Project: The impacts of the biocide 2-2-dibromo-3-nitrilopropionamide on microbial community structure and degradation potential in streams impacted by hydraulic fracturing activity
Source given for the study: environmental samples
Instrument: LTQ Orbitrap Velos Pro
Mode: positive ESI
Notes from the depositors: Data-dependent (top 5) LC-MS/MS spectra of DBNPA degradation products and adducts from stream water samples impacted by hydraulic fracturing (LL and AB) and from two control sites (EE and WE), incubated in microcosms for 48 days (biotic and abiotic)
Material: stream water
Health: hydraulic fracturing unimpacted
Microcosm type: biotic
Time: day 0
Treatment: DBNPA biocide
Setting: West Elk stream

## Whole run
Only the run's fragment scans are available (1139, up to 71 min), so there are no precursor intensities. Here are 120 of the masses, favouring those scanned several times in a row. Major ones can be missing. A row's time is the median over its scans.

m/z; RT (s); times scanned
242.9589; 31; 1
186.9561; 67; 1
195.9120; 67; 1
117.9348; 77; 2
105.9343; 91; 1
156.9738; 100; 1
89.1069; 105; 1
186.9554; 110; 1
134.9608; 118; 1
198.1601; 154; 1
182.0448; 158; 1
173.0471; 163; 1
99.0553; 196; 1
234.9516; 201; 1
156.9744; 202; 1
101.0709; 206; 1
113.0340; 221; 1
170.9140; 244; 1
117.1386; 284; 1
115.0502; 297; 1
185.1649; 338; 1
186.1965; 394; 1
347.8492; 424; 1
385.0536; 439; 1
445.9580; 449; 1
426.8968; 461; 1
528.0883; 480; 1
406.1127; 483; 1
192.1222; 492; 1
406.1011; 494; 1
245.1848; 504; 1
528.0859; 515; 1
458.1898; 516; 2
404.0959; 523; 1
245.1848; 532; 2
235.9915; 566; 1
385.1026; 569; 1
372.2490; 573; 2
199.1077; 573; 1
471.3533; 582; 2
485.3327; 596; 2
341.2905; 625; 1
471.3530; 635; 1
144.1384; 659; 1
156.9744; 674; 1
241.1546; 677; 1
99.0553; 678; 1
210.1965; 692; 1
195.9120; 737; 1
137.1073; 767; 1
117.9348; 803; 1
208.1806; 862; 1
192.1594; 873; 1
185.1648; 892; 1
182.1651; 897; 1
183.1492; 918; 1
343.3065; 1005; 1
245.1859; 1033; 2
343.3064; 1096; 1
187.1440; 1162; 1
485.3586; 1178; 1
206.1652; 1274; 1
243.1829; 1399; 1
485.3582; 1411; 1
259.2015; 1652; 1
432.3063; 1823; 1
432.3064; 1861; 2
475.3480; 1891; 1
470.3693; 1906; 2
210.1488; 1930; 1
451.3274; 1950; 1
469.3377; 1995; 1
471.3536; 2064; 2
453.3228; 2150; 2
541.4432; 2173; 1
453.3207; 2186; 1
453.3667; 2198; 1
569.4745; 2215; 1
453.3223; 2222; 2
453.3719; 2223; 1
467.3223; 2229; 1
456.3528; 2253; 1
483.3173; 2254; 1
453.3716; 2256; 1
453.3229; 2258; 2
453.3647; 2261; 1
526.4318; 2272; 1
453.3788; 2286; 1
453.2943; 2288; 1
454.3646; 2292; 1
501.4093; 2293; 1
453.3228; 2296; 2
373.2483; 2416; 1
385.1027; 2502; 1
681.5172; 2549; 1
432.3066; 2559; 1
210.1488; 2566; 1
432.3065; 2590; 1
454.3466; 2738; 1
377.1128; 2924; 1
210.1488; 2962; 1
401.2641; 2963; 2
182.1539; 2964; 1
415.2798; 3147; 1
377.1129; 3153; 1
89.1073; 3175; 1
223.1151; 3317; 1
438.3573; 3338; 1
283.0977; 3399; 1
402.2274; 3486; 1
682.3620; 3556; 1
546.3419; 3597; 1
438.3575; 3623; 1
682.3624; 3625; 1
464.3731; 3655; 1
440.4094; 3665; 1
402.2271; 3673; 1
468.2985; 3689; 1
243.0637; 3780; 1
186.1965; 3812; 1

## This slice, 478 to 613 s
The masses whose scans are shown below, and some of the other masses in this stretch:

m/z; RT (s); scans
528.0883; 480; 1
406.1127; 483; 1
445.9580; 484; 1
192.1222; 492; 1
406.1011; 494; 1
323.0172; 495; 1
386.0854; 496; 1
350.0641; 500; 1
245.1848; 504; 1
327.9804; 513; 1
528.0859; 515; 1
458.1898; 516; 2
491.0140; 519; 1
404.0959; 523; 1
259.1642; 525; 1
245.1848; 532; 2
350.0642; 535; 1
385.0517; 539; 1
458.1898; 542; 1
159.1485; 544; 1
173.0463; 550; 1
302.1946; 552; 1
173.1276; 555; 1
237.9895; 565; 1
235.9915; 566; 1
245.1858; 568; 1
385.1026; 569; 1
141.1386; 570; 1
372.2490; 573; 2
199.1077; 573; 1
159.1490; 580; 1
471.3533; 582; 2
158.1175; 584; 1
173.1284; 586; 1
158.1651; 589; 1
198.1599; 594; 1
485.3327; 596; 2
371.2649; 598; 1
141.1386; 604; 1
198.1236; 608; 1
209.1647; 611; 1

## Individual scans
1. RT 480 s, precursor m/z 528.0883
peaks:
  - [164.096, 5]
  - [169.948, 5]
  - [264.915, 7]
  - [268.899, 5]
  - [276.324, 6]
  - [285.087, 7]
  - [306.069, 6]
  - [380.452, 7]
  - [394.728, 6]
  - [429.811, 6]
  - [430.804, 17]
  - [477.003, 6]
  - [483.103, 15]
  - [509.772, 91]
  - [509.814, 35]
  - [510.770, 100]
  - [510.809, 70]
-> Reads as inorganic or metal-containing ion.

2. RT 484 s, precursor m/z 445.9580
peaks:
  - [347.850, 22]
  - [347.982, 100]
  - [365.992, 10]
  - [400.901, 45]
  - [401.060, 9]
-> Reads as inorganic or metal-containing ion.

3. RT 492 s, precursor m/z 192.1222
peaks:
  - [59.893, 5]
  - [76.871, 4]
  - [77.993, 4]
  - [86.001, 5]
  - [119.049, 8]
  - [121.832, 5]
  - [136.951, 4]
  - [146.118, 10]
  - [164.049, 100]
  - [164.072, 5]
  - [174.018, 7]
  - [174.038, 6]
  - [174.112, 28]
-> Neutral losses: H2O to 174.112, CH2O2 to 146.118. No formula scored well. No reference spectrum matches.

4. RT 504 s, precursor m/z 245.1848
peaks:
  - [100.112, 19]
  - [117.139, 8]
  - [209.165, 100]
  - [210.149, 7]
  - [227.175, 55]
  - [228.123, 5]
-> C12H25N2O3+; most likely C12H24N2O3 as [M+H]+. No structure assigned.
Chance of each structure for C12H24N2O3 [M+H]+: 6-(6-aminohexylamino)-6-oxohexanoic acid, NCCCCCCNC(=O)CCCCC(=O)O (in silico): 0.14; other: 0.86
Peak formulas, by exact mass: 100.112 C6H14N+; 117.139 C6H17N2+; 209.165 C12H21N2O+ (loss of 2 H2O); 210.149 C12H20NO2+ (loss of H2O + NH3); 227.175 C12H23N2O2+ (loss of H2O)

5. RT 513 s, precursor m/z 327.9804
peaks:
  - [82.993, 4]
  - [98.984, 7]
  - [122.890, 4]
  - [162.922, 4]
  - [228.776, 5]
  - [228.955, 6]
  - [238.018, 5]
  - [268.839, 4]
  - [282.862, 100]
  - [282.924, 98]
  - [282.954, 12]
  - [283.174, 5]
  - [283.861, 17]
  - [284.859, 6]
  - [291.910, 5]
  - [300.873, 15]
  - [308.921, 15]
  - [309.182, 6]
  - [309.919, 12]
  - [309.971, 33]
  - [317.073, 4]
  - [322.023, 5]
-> Reads as inorganic or metal-containing ion.

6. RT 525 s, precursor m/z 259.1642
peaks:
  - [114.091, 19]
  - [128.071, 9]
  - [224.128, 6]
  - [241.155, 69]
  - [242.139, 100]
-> C12H23N2O4+; most likely C12H22N2O4 as [M+H]+. No structure assigned.
Chance of each structure for C12H22N2O4 [M+H]+: NC(=O)CCCCC(=O)NCCCCCC(=O)O (in silico): 0.12; other: 0.88
Peak formulas, by exact mass: 114.091 C6H12NO+; 128.071 C6H10NO2+; 224.128 C12H18NO3+ (loss of H2O + NH3); 241.155 C12H21N2O3+ (loss of H2O); 242.139 C12H20NO4+ (loss of NH3)

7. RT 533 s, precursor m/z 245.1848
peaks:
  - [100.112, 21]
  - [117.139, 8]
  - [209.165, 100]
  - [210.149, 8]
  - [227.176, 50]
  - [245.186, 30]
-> C12H25N2O3+; most likely C12H24N2O3 as [M+H]+. No structure assigned.
Chance of each structure for C12H24N2O3 [M+H]+: 6-(6-aminohexylamino)-6-oxohexanoic acid, NCCCCCCNC(=O)CCCCC(=O)O (in silico): 0.14; other: 0.86
Peak formulas, by exact mass: 100.112 C6H14N+; 117.139 C6H17N2+; 209.165 C12H21N2O+ (loss of 2 H2O); 210.149 C12H20NO2+ (loss of H2O + NH3); 227.176 C12H23N2O2+ (loss of H2O); 245.186 C12H25N2O3+ (precursor)

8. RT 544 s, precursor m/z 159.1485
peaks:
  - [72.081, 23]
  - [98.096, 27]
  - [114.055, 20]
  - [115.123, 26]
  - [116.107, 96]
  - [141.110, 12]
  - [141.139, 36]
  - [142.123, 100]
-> C8H19N2O+; most likely C8H18N2O as [M+H]+. No structure assigned.
Peak formulas, by exact mass: 72.081 C4H10N+ (loss of C4H9NO); 98.096 C6H12N+ (loss of C2H7NO); 115.123 C6H15N2+ (loss of C2H4O); 116.107 C6H14NO+ (loss of C2H5N); 141.139 C8H17N2+ (loss of H2O); 142.123 C8H16NO+ (loss of NH3)

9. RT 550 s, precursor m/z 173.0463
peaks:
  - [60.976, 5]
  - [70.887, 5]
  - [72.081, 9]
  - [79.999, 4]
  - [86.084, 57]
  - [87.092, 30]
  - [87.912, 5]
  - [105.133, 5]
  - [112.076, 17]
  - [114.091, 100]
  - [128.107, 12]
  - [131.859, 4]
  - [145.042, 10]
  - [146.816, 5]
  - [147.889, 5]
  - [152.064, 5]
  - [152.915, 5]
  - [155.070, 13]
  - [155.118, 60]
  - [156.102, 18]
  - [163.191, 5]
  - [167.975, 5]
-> Fragments with one fitting formula: 72.081 C4H10N+. No formula scored well. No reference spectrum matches.

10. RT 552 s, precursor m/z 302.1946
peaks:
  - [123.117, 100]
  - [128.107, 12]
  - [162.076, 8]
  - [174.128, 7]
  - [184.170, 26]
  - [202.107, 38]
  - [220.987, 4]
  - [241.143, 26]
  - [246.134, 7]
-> C15H28NO5+; most likely C15H27NO5 as [M+H]+. No structure assigned.
Chance of each structure for C15H27NO5 [M+H]+: CC1(C)CC(OC(=O)CCC(=O)O)CC(C)(C)N1CCO: 0.18; CC1(C)CC(O)CC(C)(C)N1CCOC(=O)CCC(=O)O: 0.08; CCON1C(C)(C)CC(OC(=O)CCC(=O)O)CC1(C)C: 0.04; CC(O)N1C(C)(C)CC(OC(=O)CCC(=O)O)CC1(C)C: 0.04; other: 0.66
Peak formulas, by exact mass: 123.117 C9H15+; 128.107 C7H14NO+; 162.076 C6H12NO4+; 174.128 C12H16N+; 184.170 C11H22NO+; 202.107 C9H16NO4+; 241.143 C13H21O4+ (loss of C2H7NO); 246.134 C11H20NO5+ (loss of C4H8)

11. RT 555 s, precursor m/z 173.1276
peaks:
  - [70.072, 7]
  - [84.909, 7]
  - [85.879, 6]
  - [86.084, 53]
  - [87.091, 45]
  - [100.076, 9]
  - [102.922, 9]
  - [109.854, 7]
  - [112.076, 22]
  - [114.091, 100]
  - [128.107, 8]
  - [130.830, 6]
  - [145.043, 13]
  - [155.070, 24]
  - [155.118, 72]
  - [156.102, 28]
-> The ion is C8H17N2O2+.
Peak formulas, by exact mass: 87.091 C4H11N2+ (loss of C4H6O2); 100.076 C5H10NO+ (loss of C3H7NO); 112.076 C6H10NO+ (loss of C2H7NO); 114.091 C6H12NO+ (loss of C2H5NO); 128.107 C7H14NO+ (loss of CH3NO); 155.118 C8H15N2O+ (loss of H2O); 156.102 C8H14NO2+ (loss of NH3)

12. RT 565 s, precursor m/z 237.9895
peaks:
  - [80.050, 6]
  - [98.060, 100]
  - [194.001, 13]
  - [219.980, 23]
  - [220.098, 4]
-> Neutral losses: H2O to 219.980, CO2 to 194.001. No formula scored well. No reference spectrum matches.

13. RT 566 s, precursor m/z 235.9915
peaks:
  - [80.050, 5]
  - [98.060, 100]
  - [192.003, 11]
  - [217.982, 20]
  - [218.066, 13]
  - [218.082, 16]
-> Neutral losses: H2O to 217.982, CO2 to 192.003. Ranked ion formulas (unconfirmed): C7H11BrNO3+ 0.25. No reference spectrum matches.

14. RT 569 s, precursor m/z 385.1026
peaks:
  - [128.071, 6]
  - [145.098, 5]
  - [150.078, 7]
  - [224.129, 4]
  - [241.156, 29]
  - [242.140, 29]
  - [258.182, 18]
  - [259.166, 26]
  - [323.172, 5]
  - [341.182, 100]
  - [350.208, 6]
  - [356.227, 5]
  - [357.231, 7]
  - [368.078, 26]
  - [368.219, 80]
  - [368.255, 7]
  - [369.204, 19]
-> Neutral losses: NH3 to 368.078. Fragments with one fitting formula: 128.071 C6H10NO2+. No formula scored well. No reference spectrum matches.

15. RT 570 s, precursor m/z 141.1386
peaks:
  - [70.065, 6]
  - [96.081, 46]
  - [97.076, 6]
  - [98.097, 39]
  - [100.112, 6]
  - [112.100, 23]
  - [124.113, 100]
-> C8H17N2+; most likely C8H16N2 as [M+H]+. No structure assigned.
Peak formulas, by exact mass: 70.065 C4H8N+ (loss of C4H9N); 96.081 C6H10N+ (loss of C2H7N); 97.076 C5H9N2+ (loss of C3H8); 98.097 C6H12N+ (loss of C2H5N); 100.112 C6H14N+ (loss of C2H3N); 124.113 C8H14N+ (loss of NH3)

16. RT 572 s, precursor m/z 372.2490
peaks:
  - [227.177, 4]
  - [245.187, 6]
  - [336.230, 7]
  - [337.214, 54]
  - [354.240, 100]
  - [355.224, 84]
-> C18H34N3O5+; most likely C18H33N3O5 as [M+H]+. No structure assigned.
Peak formulas, by exact mass: 227.177 C12H23N2O2+; 245.187 C12H25N2O3+; 336.230 C18H30N3O3+ (loss of 2 H2O); 337.214 C18H29N2O4+ (loss of H2O + NH3); 354.240 C18H32N3O4+ (loss of H2O); 355.224 C18H31N2O5+ (loss of NH3)

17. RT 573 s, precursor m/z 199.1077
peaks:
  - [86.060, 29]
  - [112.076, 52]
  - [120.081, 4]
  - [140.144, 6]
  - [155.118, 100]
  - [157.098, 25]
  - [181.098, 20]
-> Ion formula probably C9H15N2O3+. This spectrum alone may not be enough to confirm it.
Peak formulas, by exact mass: 86.060 C4H8NO+; 112.076 C6H10NO+ (loss of C3H5NO2); 120.081 C8H10N+ (loss of CH5NO3); 155.118 C8H15N2O+ (loss of CO2); 157.098 C7H13N2O2+ (loss of C2H2O); 181.098 C9H13N2O2+ (loss of H2O)

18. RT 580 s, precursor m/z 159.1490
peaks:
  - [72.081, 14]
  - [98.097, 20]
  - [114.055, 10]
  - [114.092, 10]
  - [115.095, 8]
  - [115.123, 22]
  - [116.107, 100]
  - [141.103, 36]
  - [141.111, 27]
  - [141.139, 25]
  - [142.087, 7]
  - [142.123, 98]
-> C8H19N2O+; most likely C8H18N2O as [M+H]+. No structure assigned.
Peak formulas, by exact mass: 72.081 C4H10N+ (loss of C4H9NO); 98.097 C6H12N+ (loss of C2H7NO); 114.092 C6H12NO+ (loss of C2H7N); 115.123 C6H15N2+ (loss of C2H4O); 116.107 C6H14NO+ (loss of C2H5N); 141.139 C8H17N2+ (loss of H2O); 142.123 C8H16NO+ (loss of NH3)

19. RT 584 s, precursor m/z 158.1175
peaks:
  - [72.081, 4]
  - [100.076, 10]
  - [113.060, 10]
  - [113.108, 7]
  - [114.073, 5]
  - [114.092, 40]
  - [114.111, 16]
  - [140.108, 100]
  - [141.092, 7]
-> C8H16NO2+; most likely C8H15NO2 as [M+H]+. No structure assigned.
Peak formulas, by exact mass: 72.081 C4H10N+ (loss of C4H6O2); 100.076 C5H10NO+ (loss of C3H6O); 113.060 C6H9O2+ (loss of C2H7N); 114.092 C6H12NO+ (loss of C2H4O); 140.108 C8H14NO+ (loss of H2O); 141.092 C8H13O2+ (loss of NH3)

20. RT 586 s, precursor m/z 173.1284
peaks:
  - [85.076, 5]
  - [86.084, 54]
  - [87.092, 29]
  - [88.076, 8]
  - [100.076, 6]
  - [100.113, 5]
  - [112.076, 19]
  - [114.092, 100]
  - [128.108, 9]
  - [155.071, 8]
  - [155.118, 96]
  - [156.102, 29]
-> The ion is C8H17N2O2+.
Peak formulas, by exact mass: 85.076 C4H9N2+ (loss of C4H8O2); 87.092 C4H11N2+ (loss of C4H6O2); 88.076 C4H10NO+ (loss of C4H7NO); 100.076 C5H10NO+ (loss of C3H7NO); 100.113 C6H14N+ (loss of C2H3NO2); 112.076 C6H10NO+ (loss of C2H7NO); 114.092 C6H12NO+ (loss of C2H5NO); 128.108 C7H14NO+ (loss of CH3NO); 155.118 C8H15N2O+ (loss of H2O); 156.102 C8H14NO2+ (loss of NH3)

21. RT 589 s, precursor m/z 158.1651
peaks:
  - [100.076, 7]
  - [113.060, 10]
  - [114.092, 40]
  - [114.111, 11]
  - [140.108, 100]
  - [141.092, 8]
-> Ion formula probably C8H20N3+. Another ion of the same compound would help confirm this. Much of the strong signal is not assigned to this ion.

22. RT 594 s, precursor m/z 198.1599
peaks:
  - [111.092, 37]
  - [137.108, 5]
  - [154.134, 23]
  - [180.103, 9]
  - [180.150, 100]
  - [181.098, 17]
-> The ion is C10H20N3O+.
Peak formulas, by exact mass: 111.092 C6H11N2+ (loss of C4H9NO); 137.108 C8H13N2+ (loss of C2H7NO); 154.134 C8H16N3+ (loss of C2H4O); 180.150 C10H18N3+ (loss of H2O)

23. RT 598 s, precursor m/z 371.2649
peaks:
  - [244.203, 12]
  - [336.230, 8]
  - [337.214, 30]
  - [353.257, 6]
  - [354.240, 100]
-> Tentatively N'-[6-[(6-amino-6-oxohexanoyl)amino]hexyl]hexanediamide, NC(=O)CCCCC(=O)NCCCCCCNC(=O)CCCCC(N)=O or a related isomer (C18H34N4O4, [M+H]+).
Chance of each structure for C18H34N4O4 [M+H]+: N'-[6-[(6-amino-6-oxohexanoyl)amino]hexyl]hexanediamide, NC(=O)CCCCC(=O)NCCCCCCNC(=O)CCCCC(N)=O: 0.39; other: 0.61
Peak formulas, by exact mass: 336.230 C18H30N3O3+ (loss of H2O + NH3); 353.257 C18H33N4O3+ (loss of H2O); 354.240 C18H32N3O4+ (loss of NH3)

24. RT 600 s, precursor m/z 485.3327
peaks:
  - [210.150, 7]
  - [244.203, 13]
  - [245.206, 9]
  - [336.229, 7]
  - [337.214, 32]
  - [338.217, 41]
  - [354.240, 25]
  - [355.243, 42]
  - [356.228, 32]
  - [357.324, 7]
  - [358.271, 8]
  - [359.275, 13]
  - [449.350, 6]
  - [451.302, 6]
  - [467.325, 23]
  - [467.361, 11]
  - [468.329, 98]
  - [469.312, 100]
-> C24H45N4O6+; most likely C24H44N4O6 as [M+H]+. No structure assigned.
Peak formulas, by exact mass: 210.150 C12H20NO2+; 244.203 C12H26N3O2+; 336.229 C18H30N3O3+; 337.214 C18H29N2O4+; 358.271 C18H36N3O4+; 467.325 C24H43N4O5+ (loss of H2O); 468.329 C24H44N4O5+•; 469.312 C24H43N3O6+•

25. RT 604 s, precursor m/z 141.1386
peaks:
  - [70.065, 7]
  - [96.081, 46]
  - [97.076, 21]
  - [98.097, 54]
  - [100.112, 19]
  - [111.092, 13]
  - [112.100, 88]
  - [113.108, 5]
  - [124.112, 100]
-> C8H17N2+; most likely C8H16N2 as [M+H]+. No structure assigned.
Peak formulas, by exact mass: 70.065 C4H8N+ (loss of C4H9N); 96.081 C6H10N+ (loss of C2H7N); 97.076 C5H9N2+ (loss of C3H8); 98.097 C6H12N+ (loss of C2H5N); 100.112 C6H14N+ (loss of C2H3N); 111.092 C6H11N2+ (loss of C2H6); 113.108 C6H13N2+ (loss of C2H4); 124.112 C8H14N+ (loss of NH3)

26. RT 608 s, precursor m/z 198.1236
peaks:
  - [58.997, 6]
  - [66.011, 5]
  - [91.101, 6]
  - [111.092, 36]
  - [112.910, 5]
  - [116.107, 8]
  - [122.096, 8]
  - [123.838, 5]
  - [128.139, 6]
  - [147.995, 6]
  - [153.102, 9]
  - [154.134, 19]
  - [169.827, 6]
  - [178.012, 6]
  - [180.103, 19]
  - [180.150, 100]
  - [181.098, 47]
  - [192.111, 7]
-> C9H16N3O2+; most likely C9H15N3O2 as [M+H]+. No structure assigned. Much of the strong signal is not assigned to this ion.

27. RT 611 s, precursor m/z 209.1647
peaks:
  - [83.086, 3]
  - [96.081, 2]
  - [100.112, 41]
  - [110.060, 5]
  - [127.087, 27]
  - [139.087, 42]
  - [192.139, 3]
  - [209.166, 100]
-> C12H21N2O+; most likely C12H20N2O as [M+H]+. No structure assigned.
Peak formulas, by exact mass: 83.086 C6H11+; 96.081 C6H10N+; 100.112 C6H14N+; 110.060 C6H8NO+ (loss of C6H13N); 127.087 C6H11N2O+ (loss of C6H10); 139.087 C7H11N2O+ (loss of C5H10); 192.139 C12H18NO+ (loss of NH3); 209.166 C12H21N2O+ (precursor)

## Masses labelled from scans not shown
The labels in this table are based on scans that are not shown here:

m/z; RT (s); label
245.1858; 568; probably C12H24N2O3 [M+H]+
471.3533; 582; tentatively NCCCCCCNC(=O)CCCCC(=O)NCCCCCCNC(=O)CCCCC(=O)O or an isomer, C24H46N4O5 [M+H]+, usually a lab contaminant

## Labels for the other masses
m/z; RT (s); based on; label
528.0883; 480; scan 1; probably an inorganic or metal-containing ion
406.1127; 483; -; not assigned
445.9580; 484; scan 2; probably an inorganic or metal-containing ion
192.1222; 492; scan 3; not assigned
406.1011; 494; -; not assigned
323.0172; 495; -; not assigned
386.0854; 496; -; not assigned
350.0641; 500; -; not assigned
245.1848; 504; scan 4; probably C12H24N2O3 [M+H]+
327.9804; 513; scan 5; probably an inorganic or metal-containing ion
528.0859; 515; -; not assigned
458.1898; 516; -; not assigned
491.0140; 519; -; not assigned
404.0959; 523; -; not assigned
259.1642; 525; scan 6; probably C12H22N2O4 [M+H]+
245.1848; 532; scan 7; probably C12H24N2O3 [M+H]+
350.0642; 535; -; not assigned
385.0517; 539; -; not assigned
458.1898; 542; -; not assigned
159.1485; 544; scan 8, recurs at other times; probably C8H18N2O [M+H]+ (perhaps background, or a peak's tail)
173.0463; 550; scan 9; not assigned
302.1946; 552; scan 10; probably C15H27NO5 [M+H]+
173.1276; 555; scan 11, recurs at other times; C8H17N2O2+ (perhaps background, or a peak's tail)
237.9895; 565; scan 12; not assigned
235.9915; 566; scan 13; not assigned
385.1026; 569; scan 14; not assigned
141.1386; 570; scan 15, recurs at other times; probably C8H16N2 [M+H]+ (perhaps background, or a peak's tail)
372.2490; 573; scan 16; probably C18H33N3O5 [M+H]+
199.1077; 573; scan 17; tentatively C9H15N2O3+
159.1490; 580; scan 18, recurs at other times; probably C8H18N2O [M+H]+ (perhaps background, or a peak's tail)
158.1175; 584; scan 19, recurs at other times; probably C8H15NO2 [M+H]+ (perhaps background, or a peak's tail)
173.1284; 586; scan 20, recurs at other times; C8H17N2O2+ (perhaps background, or a peak's tail)
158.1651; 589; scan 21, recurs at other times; tentatively C8H20N3+ (the spectrum may be mixed) (perhaps background, or a peak's tail)
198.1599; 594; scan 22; C10H20N3O+
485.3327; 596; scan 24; probably C24H44N4O6 [M+H]+
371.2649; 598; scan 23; tentatively N'-[6-[(6-amino-6-oxohexanoyl)amino]hexyl]hexanediamide or an isomer, C18H34N4O4 [M+H]+, usually a lab contaminant
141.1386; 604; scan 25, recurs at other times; probably C8H16N2 [M+H]+ (perhaps background, or a peak's tail)
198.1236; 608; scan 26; probably C9H15N3O2 [M+H]+ (the spectrum may be mixed)
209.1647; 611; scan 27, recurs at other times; probably C12H20N2O [M+H]+ (perhaps background, or a peak's tail)